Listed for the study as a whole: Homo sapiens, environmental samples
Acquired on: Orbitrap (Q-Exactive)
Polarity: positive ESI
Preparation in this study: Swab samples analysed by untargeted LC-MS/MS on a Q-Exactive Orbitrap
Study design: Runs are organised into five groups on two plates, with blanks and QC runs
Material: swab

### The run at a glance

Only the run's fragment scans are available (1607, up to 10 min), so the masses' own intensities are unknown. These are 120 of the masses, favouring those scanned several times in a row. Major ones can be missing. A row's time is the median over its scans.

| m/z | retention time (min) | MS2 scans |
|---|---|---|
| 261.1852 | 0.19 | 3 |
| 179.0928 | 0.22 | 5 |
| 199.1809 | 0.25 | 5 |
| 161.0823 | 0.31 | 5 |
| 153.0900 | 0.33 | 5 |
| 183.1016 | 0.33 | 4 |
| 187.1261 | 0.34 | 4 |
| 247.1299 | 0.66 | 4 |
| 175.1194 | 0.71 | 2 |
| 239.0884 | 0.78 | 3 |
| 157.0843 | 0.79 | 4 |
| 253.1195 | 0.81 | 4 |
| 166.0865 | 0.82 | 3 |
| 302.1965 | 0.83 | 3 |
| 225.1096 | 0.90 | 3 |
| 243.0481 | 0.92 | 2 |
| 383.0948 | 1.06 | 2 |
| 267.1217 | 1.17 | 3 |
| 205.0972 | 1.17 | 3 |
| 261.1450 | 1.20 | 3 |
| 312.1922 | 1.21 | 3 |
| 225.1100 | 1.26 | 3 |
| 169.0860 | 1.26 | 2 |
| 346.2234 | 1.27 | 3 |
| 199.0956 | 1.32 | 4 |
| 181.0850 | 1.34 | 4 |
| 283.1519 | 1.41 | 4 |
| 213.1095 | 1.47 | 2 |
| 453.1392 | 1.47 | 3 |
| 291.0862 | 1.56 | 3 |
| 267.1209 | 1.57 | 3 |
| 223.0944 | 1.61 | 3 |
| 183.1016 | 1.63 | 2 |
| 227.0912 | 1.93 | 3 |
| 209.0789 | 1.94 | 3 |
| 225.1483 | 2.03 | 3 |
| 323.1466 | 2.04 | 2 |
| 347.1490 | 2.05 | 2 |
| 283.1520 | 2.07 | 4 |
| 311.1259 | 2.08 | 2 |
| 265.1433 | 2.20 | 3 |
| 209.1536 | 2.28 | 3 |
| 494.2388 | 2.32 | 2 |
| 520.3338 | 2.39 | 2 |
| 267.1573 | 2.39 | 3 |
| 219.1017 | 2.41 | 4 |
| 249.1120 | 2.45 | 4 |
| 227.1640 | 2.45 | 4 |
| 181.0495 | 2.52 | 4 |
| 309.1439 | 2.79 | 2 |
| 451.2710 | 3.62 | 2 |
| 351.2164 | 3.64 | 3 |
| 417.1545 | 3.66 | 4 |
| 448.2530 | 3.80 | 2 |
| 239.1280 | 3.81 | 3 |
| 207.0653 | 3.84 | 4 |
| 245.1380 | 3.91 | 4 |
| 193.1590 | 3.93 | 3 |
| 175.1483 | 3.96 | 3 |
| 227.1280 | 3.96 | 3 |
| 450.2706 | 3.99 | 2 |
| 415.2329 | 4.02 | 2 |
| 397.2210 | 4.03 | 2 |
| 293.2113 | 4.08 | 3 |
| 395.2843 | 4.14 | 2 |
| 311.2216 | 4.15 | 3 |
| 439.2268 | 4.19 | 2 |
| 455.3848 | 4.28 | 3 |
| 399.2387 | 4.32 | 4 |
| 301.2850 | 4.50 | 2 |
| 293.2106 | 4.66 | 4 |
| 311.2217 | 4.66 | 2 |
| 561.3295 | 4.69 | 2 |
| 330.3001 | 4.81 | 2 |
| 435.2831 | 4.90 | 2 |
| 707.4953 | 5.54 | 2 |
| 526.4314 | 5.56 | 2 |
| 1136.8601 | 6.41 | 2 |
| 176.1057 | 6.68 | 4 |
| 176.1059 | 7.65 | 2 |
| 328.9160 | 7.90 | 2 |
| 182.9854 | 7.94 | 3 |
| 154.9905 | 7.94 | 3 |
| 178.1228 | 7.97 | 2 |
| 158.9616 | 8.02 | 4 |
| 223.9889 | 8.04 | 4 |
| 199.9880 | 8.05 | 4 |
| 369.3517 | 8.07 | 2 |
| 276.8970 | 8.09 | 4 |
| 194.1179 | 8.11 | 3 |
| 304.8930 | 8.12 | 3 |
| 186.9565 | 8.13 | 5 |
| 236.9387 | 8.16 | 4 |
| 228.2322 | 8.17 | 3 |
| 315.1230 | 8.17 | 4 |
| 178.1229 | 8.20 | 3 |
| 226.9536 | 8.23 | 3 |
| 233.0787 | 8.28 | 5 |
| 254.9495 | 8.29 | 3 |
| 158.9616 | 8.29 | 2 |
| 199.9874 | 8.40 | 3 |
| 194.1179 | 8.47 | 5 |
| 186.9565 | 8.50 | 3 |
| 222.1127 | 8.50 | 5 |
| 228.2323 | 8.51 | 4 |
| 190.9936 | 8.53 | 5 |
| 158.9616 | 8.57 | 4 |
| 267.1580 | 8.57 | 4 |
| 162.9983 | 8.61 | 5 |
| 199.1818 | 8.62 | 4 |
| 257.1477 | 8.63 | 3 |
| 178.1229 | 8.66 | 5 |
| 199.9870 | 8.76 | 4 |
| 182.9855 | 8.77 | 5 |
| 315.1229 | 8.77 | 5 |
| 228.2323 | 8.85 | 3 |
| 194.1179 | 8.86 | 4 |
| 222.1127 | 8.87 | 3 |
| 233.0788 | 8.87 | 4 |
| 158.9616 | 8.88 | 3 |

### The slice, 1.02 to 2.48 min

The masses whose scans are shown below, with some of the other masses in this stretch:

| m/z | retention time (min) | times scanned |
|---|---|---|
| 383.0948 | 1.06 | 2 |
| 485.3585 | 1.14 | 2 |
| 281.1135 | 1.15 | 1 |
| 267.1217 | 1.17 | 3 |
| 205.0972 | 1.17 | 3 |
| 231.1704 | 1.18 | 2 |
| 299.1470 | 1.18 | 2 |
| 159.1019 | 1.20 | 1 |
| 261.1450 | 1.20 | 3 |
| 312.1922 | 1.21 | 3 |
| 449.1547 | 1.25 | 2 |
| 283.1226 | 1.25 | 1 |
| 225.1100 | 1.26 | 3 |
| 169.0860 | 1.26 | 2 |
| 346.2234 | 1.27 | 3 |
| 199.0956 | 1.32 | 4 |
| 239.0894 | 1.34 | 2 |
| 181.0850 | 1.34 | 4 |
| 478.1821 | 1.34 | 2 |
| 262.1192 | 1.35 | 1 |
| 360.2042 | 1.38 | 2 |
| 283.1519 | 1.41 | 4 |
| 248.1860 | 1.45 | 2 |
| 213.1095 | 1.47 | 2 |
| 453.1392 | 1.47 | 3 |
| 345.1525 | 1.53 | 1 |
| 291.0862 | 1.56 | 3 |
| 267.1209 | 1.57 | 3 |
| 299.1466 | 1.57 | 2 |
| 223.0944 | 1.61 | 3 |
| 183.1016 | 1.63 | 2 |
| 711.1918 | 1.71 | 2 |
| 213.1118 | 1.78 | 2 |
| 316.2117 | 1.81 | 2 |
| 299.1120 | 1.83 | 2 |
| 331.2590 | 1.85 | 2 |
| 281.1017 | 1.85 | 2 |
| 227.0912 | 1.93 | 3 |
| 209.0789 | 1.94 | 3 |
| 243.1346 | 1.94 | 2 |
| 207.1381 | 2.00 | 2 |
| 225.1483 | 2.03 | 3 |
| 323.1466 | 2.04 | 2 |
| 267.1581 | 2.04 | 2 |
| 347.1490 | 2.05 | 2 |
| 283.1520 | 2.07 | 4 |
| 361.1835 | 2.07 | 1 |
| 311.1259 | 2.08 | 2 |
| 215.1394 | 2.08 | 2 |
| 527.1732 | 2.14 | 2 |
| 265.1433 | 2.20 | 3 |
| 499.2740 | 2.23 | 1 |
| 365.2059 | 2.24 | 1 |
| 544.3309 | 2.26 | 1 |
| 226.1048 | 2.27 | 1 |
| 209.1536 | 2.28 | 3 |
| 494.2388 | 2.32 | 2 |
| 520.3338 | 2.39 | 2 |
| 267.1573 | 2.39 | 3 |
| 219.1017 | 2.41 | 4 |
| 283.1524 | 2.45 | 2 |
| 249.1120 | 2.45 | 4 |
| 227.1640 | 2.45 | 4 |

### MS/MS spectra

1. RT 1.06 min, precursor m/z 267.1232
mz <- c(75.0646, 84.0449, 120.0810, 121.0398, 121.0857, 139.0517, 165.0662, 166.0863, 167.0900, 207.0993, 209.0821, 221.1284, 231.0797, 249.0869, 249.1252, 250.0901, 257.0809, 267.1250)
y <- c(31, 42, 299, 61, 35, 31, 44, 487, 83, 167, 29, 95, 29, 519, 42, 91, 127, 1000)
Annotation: Small ions: 120.0810 C8H10N+, 84.0449 C4H6NO+. No formula scored well. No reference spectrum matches.

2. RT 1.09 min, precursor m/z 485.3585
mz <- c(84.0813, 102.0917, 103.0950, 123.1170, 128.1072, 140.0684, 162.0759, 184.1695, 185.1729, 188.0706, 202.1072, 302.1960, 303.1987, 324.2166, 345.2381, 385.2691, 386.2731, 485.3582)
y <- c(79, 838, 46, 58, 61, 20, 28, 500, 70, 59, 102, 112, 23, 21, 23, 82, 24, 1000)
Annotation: Ion C26H49N2O6+, likely [M+H]+ of C26H48N2O6; structure open.
Ranked candidates for C26H48N2O6 [M+H]+:
- CC1(C)CC(OC(=O)CCC(=O)OC2CC(C)(C)N(CCO)C(C)(C)C2)CC(C)(C)N1CCO 0.49
- CCON1C(C)(C)CC(OC(=O)CCC(=O)OC2CC(C)(C)N(OCC)C(C)(C)C2)CC1(C)C 0.05
- something else 0.46
Annotated peaks:
- 84.0813 C5H10N+
- 102.0917 C5H12NO+
- 123.1170 C9H15+
- 128.1072 C7H14NO+
- 184.1695 C11H22NO+
- 188.0706 C11H10NO2+
- 202.1072 C9H16NO4+
- 302.1960 C15H28NO5+ (loss of C11H21NO)
- 385.2691 C20H37N2O5+ (loss of C6H12O)
- 485.3582 precursor

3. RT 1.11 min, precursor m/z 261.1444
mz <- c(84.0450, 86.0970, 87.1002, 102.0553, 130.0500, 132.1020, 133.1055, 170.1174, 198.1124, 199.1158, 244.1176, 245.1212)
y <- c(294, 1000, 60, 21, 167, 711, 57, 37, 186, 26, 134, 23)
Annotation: Neutral formula C11H20N2O5 ([M+H]+); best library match gamma-Glutamylleucine, SMILES CC(C)CC(N=C(O)CCC(N)C(=O)O)C(=O)O. A positional isomer or stereoisomer could give the same spectrum. Belongs to Organic acids and derivatives > Carboxylic acids and derivatives.
Annotated peaks:
- 84.0450 C4H6NO+ (loss of C7H15NO4)
- 86.0970 C5H12N+ (loss of C6H9NO5)
- 102.0553 C4H8NO2+ (loss of C7H13NO3)
- 130.0500 C5H8NO3+ (loss of C6H13NO2)
- 132.1020 C6H14NO2+ (loss of C5H7NO3)
- 170.1174 C9H16NO2+ (loss of C2H5NO3)
- 198.1124 C10H16NO3+ (loss of CH5NO2)
- 244.1176 C11H18NO5+ (loss of NH3)

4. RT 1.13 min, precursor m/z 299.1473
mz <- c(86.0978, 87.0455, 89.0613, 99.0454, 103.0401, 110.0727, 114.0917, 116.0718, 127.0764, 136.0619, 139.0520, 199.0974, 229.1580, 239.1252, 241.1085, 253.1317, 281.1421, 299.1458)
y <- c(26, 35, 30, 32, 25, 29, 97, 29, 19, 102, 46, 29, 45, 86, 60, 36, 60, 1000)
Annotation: Losses from the precursor: C2H4O2 to 239.1252. Small ions: 136.0619 C5H6N5+, 114.0917 C6H12NO+. No formula scored well. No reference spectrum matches.

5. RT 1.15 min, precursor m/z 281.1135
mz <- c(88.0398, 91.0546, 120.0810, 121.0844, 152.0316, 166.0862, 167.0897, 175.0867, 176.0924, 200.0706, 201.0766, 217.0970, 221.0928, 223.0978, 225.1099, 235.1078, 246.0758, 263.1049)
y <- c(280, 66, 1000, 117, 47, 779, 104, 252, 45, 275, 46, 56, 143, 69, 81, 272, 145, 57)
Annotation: Level 2: Asp-Phe | C13H16N2O5 | [M+H]+ | NC(CC(=O)O)C(=O)NC(Cc1ccccc1)C(=O)O. (Carboxylic acids and derivatives).
Annotated peaks:
- 88.0398 C3H6NO2+ (loss of C10H11NO3)
- 91.0546 C7H7+ benzyl/tropylium
- 120.0810 C8H10N+ phenylalanine immonium
- 166.0862 C9H12NO2+ from *NC(Cc1ccccc1)C(=O)O
- 175.0867 C10H11N2O+ (loss of C3H6O4)
- 200.0706 C12H10NO2+
- 217.0970 C12H13N2O2+ (loss of CH2O2 + H2O)
- 221.0928 C11H13N2O3+ from *C(N)C(=O)NC(Cc1ccccc1)C(=O)O
- 235.1078 C12H15N2O3+ (loss of CH2O2)
- 246.0758 C13H12NO4+ (loss of H2O + NH3)

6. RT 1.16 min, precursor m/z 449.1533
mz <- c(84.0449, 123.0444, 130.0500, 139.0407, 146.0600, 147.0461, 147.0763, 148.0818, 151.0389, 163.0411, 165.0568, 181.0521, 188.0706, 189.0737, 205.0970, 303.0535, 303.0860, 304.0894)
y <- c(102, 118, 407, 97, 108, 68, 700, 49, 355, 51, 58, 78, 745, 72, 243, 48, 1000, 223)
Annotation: Ion C21H25N2O9+, likely [M+H]+ of C21H24N2O9; structure open.
Ranked candidates for C21H24N2O9 [M+H]+:
- NC(=O)CCC(NCc1c(O)cc(O)c2c1OC(c1ccc(O)c(O)c1)C(O)C2)C(=O)O (in silico) 0.15
- something else 0.85
Annotated peaks:
- 84.0449 C4H6NO+
- 123.0444 C7H7O2+
- 130.0500 C5H8NO3+
- 146.0600 C9H8NO+
- 147.0763 C5H11N2O3+
- 151.0389 C8H7O3+
- 188.0706 C11H10NO2+
- 205.0970 C11H13N2O2+
- 303.0860 C16H15O6+ (loss of C5H10N2O3)

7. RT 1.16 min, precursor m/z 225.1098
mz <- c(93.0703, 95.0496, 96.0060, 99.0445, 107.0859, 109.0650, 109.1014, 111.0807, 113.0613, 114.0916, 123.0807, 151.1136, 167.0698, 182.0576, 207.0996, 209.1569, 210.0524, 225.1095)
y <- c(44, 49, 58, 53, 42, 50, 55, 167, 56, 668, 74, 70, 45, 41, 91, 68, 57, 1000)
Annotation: Tentative composition C10H18NaO4+.

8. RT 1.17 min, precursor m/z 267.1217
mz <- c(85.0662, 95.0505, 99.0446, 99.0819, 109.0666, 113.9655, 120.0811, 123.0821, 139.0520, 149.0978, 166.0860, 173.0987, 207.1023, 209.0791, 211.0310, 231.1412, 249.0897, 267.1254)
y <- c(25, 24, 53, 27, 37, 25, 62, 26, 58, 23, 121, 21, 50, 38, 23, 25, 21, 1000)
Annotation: Small ions: 120.0811 C8H10N+, 99.0446 C5H7O2+. No formula scored well. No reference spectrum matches.

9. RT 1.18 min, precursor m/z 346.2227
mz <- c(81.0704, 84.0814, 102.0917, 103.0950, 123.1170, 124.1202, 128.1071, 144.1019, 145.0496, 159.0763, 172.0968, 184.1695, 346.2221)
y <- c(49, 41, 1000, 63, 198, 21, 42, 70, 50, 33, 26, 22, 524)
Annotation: Ion C17H32NO6+, likely [M+H]+ of C17H31NO6; structure open.
Ranked candidates for C17H31NO6 [M+H]+:
- CC1(C)CC(OC(=O)CCC(=O)OCCO)CC(C)(C)N1CCO (in silico) 0.16
- CC1(C)CC(OCCOC(=O)CCC(=O)O)CC(C)(C)N1CCO (in silico) 0.05
- something else 0.79
Annotated peaks:
- 81.0704 C6H9+
- 84.0814 C5H10N+
- 102.0917 C5H12NO+
- 123.1170 C9H15+
- 128.1071 C7H14NO+
- 144.1019 C7H14NO2+
- 145.0496 C6H9O4+
- 346.2221 precursor

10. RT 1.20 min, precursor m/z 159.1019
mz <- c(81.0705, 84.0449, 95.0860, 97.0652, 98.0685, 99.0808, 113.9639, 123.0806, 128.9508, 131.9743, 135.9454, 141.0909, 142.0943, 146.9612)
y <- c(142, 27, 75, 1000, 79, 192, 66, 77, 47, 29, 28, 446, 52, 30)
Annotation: Ion C8H15O3+, likely [M+H]+ of C8H14O3; structure open.
Annotated peaks:
- 81.0705 C6H9+ (loss of C2H6O3)
- 95.0860 C7H11+ (loss of CH2O2 + H2O)
- 97.0652 C6H9O+ (loss of C2H6O2)
- 99.0808 C6H11O+ (loss of C2H4O2)
- 123.0806 C8H11O+ (loss of 2 H2O)
- 141.0909 C8H13O2+ (loss of H2O)

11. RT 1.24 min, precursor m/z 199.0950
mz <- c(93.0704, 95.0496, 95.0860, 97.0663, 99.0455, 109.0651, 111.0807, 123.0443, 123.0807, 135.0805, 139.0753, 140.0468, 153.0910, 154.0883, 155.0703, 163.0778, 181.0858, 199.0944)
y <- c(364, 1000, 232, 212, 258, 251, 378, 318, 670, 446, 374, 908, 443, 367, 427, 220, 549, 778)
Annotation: Small ions: 135.0805 C9H11O+, 123.0807 C8H11O+, 123.0443 C7H7O2+, 111.0807 C7H11O+, 109.0651 C7H9O+, 95.0860 C7H11+, 95.0496 C6H7O+. No formula scored well. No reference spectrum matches.

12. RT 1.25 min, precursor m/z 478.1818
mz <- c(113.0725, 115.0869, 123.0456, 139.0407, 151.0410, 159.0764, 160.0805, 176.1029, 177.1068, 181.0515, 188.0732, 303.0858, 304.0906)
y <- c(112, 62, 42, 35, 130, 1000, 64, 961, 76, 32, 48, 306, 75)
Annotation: Small ions: 159.0764 C6H11N2O3+, 115.0869 C5H11N2O+. No formula scored well. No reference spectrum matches.

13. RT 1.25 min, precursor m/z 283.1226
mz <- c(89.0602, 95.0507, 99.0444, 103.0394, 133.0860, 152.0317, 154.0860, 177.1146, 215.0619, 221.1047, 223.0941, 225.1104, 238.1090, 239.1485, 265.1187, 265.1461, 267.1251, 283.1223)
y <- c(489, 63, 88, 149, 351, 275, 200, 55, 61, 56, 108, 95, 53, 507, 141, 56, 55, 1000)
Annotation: Small ions: 133.0860 C6H13O3+, 103.0394 C4H7O3+, 99.0444 C5H7O2+, 89.0602 C4H9O2+. No formula scored well. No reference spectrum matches.

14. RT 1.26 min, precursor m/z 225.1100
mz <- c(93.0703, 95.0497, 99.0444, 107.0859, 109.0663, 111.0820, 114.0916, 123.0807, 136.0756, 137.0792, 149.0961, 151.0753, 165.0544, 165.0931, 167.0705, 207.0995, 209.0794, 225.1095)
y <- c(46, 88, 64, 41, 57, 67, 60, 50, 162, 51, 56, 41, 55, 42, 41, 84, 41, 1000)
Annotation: Tentative composition C10H18NaO4+. This scan alone may not settle the call.

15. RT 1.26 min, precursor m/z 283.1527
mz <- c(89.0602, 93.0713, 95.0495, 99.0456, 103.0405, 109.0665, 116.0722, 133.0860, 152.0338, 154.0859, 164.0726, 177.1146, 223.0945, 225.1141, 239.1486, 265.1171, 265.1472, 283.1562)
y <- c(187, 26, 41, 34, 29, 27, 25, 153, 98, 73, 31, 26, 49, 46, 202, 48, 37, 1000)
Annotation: Small ions: 133.0860 C6H13O3+, 95.0495 C6H7O+, 89.0602 C4H9O2+. No formula scored well. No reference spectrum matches.

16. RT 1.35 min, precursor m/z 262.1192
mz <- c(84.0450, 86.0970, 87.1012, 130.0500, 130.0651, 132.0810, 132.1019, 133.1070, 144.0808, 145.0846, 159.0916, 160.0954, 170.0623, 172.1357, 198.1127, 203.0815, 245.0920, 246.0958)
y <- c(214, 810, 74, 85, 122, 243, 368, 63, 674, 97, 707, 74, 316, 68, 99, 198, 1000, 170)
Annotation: Likely Trp-gly, NC(Cc1c[nH]c2ccccc12)C(=O)NCC(=O)O or a close isomer (C13H15N3O3, [M+H]+). Likely class: Carboxylic acids and derivatives.
Annotated peaks:
- 84.0450 C4H6NO+ (loss of C9H10N2O2)
- 86.0970 C5H12N+ (loss of C8H4N2O3)
- 130.0500 C5H8NO3+ (loss of C8H8N2)
- 130.0651 C9H8N+ (loss of C4H8N2O3)
- 132.0810 C9H10N+ (loss of C4H6N2O3)
- 144.0808 C10H10N+ (loss of C3H6N2O3)
- 159.0916 C10H11N2+ (loss of C3H5NO3)
- 203.0815 C11H11N2O2+ (loss of C2H5NO)
- 245.0920 C13H13N2O3+ (loss of NH3)

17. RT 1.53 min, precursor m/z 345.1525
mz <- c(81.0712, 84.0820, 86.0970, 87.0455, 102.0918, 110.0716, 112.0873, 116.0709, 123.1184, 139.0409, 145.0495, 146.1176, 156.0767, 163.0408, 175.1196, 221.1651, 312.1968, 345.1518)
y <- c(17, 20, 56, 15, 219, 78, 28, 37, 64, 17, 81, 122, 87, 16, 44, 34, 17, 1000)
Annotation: Small ions: 156.0767 C6H10N3O2+, 146.1176 C7H16NO2+, 116.0709 C5H10NO2+, 102.0918 C5H12NO+, 86.0970 C5H12N+. No formula scored well. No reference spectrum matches.

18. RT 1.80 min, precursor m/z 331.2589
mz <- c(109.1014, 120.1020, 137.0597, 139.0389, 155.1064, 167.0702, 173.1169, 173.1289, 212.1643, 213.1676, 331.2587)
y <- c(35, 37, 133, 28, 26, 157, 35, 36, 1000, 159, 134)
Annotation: Tentative formulas, best first: C17H35N2O4+, score 0.85. The first would be C17H34N2O4 as [M+H]+. Assuming C17H35N2O4+: fragments: 212.1643 C12H22NO2+, 167.0702 C9H11O3+, 137.0597 C8H9O2+. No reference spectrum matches.

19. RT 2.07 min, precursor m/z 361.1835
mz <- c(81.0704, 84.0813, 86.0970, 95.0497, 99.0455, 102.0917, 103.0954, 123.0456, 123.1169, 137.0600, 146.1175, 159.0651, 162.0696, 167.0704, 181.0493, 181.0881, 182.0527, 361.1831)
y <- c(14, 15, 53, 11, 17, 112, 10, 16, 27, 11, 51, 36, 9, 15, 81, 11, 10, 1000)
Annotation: Small ions: 123.1169 C9H15+, 102.0917 C5H12NO+, 95.0497 C6H7O+, 86.0970 C5H12N+, 84.0813 C5H10N+, 81.0704 C6H9+. No formula scored well. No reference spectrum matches.

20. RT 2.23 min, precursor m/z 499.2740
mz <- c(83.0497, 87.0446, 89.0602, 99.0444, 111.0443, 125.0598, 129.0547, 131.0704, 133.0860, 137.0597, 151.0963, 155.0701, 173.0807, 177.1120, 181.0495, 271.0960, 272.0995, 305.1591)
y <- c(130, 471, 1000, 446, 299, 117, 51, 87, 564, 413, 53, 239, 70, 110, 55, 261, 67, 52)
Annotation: Ion C22H43O12+, likely [M+H]+ of C22H42O12; structure open.
Ranked candidates for C22H42O12 [M+H]+:
- OCCOCCOCCOCCOC1COC2C(OCCOCCOCCOCCO)COC12 0.41
- O=C(CCCCC(=O)OCCOCCOCCOCCO)OCCOCCOCCOCCO 0.09
- something else 0.50
Annotated peaks:
- 83.0497 C5H7O+
- 87.0446 C4H7O2+
- 89.0602 C4H9O2+
- 99.0444 C5H7O2+
- 111.0443 C6H7O2+
- 125.0598 C7H9O2+
- 129.0547 C6H9O3+
- 131.0704 C6H11O3+
- 133.0860 C6H13O3+
- 137.0597 C8H9O2+
- 151.0963 C6H15O4+
- 155.0701 C8H11O3+
- 173.0807 C8H13O4+
- 177.1120 C8H17O4+
- 181.0495 C9H9O4+
- 271.0960 C16H15O4+
- 305.1591 C14H25O7+ (loss of C8H18O5)

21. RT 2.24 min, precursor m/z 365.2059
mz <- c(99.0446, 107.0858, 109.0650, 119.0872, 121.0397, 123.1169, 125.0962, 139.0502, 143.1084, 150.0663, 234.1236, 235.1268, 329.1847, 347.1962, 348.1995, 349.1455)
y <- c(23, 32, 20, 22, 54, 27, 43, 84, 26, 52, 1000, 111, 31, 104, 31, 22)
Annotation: Losses from the precursor: H2O to 347.1962. Small ions: 139.0502 C6H7N2O2+. No formula scored well. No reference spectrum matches.

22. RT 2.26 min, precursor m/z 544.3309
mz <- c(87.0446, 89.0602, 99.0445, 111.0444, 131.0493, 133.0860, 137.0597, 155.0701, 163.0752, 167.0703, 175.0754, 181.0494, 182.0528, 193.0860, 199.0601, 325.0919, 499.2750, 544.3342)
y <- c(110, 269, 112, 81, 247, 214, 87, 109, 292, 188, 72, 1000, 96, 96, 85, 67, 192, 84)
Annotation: Tentative composition C24H50NO12+. This scan alone may not settle the call.
Annotated peaks:
- 87.0446 C4H7O2+
- 89.0602 C4H9O2+
- 99.0445 C5H7O2+
- 111.0444 C6H7O2+
- 131.0493 C9H7O+
- 133.0860 C6H13O3+
- 137.0597 C8H9O2+
- 155.0701 C8H11O3+
- 163.0752 C10H11O2+
- 167.0703 C9H11O3+
- 175.0754 C11H11O2+
- 181.0494 C9H9O4+
- 193.0860 C11H13O3+
- 199.0601 C9H11O5+
- 499.2750 C22H43O12+ (loss of C2H7N)
- 544.3342 precursor

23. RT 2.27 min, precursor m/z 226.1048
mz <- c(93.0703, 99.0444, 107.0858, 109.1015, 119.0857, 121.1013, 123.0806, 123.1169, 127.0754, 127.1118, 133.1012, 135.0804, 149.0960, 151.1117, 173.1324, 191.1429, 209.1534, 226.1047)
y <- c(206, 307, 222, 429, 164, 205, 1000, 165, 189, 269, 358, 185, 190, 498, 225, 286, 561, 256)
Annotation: Small ions: 127.1118 C8H15O+, 127.0754 C7H11O2+, 99.0444 C5H7O2+. No formula scored well. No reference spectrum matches.

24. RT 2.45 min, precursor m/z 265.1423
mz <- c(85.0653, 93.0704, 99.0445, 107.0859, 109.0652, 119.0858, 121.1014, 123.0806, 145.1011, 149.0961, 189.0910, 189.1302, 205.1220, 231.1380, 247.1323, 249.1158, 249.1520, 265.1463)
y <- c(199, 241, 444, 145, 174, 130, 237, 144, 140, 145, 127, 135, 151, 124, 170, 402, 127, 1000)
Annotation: Losses from the precursor: H2O to 247.1323, C2H4O2 to 205.1220. Small ions: 149.0961 C10H13O+, 145.1011 C11H13+, 123.0806 C8H11O+, 121.1014 C9H13+, 119.0858 C9H11+, 109.0652 C7H9O+, 107.0859 C8H11+, 99.0445 C5H7O2+, 93.0704 C7H9+, 85.0653 C5H9O+. No formula scored well. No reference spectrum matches.

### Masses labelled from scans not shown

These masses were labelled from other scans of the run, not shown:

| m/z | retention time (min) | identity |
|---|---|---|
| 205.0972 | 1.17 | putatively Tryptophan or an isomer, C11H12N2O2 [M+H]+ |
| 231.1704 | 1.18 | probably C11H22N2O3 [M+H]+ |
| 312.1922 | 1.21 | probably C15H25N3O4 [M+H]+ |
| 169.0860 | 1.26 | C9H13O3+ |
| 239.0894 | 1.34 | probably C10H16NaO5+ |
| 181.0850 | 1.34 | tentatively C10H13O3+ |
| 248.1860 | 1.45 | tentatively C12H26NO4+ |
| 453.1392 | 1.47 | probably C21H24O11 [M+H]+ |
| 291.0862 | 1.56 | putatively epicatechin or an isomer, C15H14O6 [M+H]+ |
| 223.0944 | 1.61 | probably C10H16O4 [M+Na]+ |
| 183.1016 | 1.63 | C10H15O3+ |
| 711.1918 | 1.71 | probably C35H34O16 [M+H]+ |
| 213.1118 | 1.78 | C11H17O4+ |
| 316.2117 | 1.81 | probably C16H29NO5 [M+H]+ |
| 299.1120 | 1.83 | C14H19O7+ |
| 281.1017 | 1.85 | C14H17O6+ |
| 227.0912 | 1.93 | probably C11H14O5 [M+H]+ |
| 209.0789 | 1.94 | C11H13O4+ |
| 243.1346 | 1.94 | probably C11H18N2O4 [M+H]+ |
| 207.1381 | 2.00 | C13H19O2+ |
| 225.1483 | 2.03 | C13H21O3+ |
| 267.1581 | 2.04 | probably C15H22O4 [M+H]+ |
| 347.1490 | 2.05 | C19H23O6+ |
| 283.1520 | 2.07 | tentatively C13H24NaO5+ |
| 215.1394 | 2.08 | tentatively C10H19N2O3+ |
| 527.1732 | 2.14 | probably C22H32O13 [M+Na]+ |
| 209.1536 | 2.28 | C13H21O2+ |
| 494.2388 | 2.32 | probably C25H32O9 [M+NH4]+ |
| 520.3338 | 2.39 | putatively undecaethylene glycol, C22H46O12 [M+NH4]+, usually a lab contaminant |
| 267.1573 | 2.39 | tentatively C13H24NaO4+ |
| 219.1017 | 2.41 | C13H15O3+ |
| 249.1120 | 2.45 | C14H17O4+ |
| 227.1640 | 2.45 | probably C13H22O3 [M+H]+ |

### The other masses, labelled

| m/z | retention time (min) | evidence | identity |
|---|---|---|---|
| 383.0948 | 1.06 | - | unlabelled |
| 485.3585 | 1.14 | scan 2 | probably C26H48N2O6 [M+H]+ |
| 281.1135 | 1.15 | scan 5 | putatively Asp-Phe, C13H16N2O5 [M+H]+ |
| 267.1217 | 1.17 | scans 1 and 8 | unlabelled |
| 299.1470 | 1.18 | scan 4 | unlabelled |
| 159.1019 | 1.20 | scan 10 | probably C8H14O3 [M+H]+ |
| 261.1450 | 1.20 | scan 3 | putatively gamma-Glutamylleucine or an isomer, C11H20N2O5 [M+H]+ |
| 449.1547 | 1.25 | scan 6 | probably C21H24N2O9 [M+H]+ |
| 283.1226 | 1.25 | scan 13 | unlabelled |
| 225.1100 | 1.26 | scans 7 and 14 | tentatively C10H18NaO4+ |
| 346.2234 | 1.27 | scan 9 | probably C17H31NO6 [M+H]+ |
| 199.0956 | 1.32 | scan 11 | unlabelled |
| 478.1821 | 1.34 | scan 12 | unlabelled |
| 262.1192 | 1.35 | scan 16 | likely Trp-gly or an isomer, C13H15N3O3 [M+H]+ |
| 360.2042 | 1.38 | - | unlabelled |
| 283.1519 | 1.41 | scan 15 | unlabelled |
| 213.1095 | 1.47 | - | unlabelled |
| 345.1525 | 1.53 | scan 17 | unlabelled |
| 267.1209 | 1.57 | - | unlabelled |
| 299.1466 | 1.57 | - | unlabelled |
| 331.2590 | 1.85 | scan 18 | unlabelled |
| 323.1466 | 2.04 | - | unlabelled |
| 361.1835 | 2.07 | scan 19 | unlabelled |
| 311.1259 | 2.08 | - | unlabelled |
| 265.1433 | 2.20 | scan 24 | unlabelled |
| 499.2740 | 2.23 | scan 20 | probably C22H42O12 [M+H]+, in a PEG-type series, so probably a contaminant |
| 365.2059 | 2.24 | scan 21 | unlabelled |
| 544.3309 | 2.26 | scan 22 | tentatively C24H50NO12+, in a PEG-type series, so probably a contaminant |
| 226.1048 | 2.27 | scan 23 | unlabelled |
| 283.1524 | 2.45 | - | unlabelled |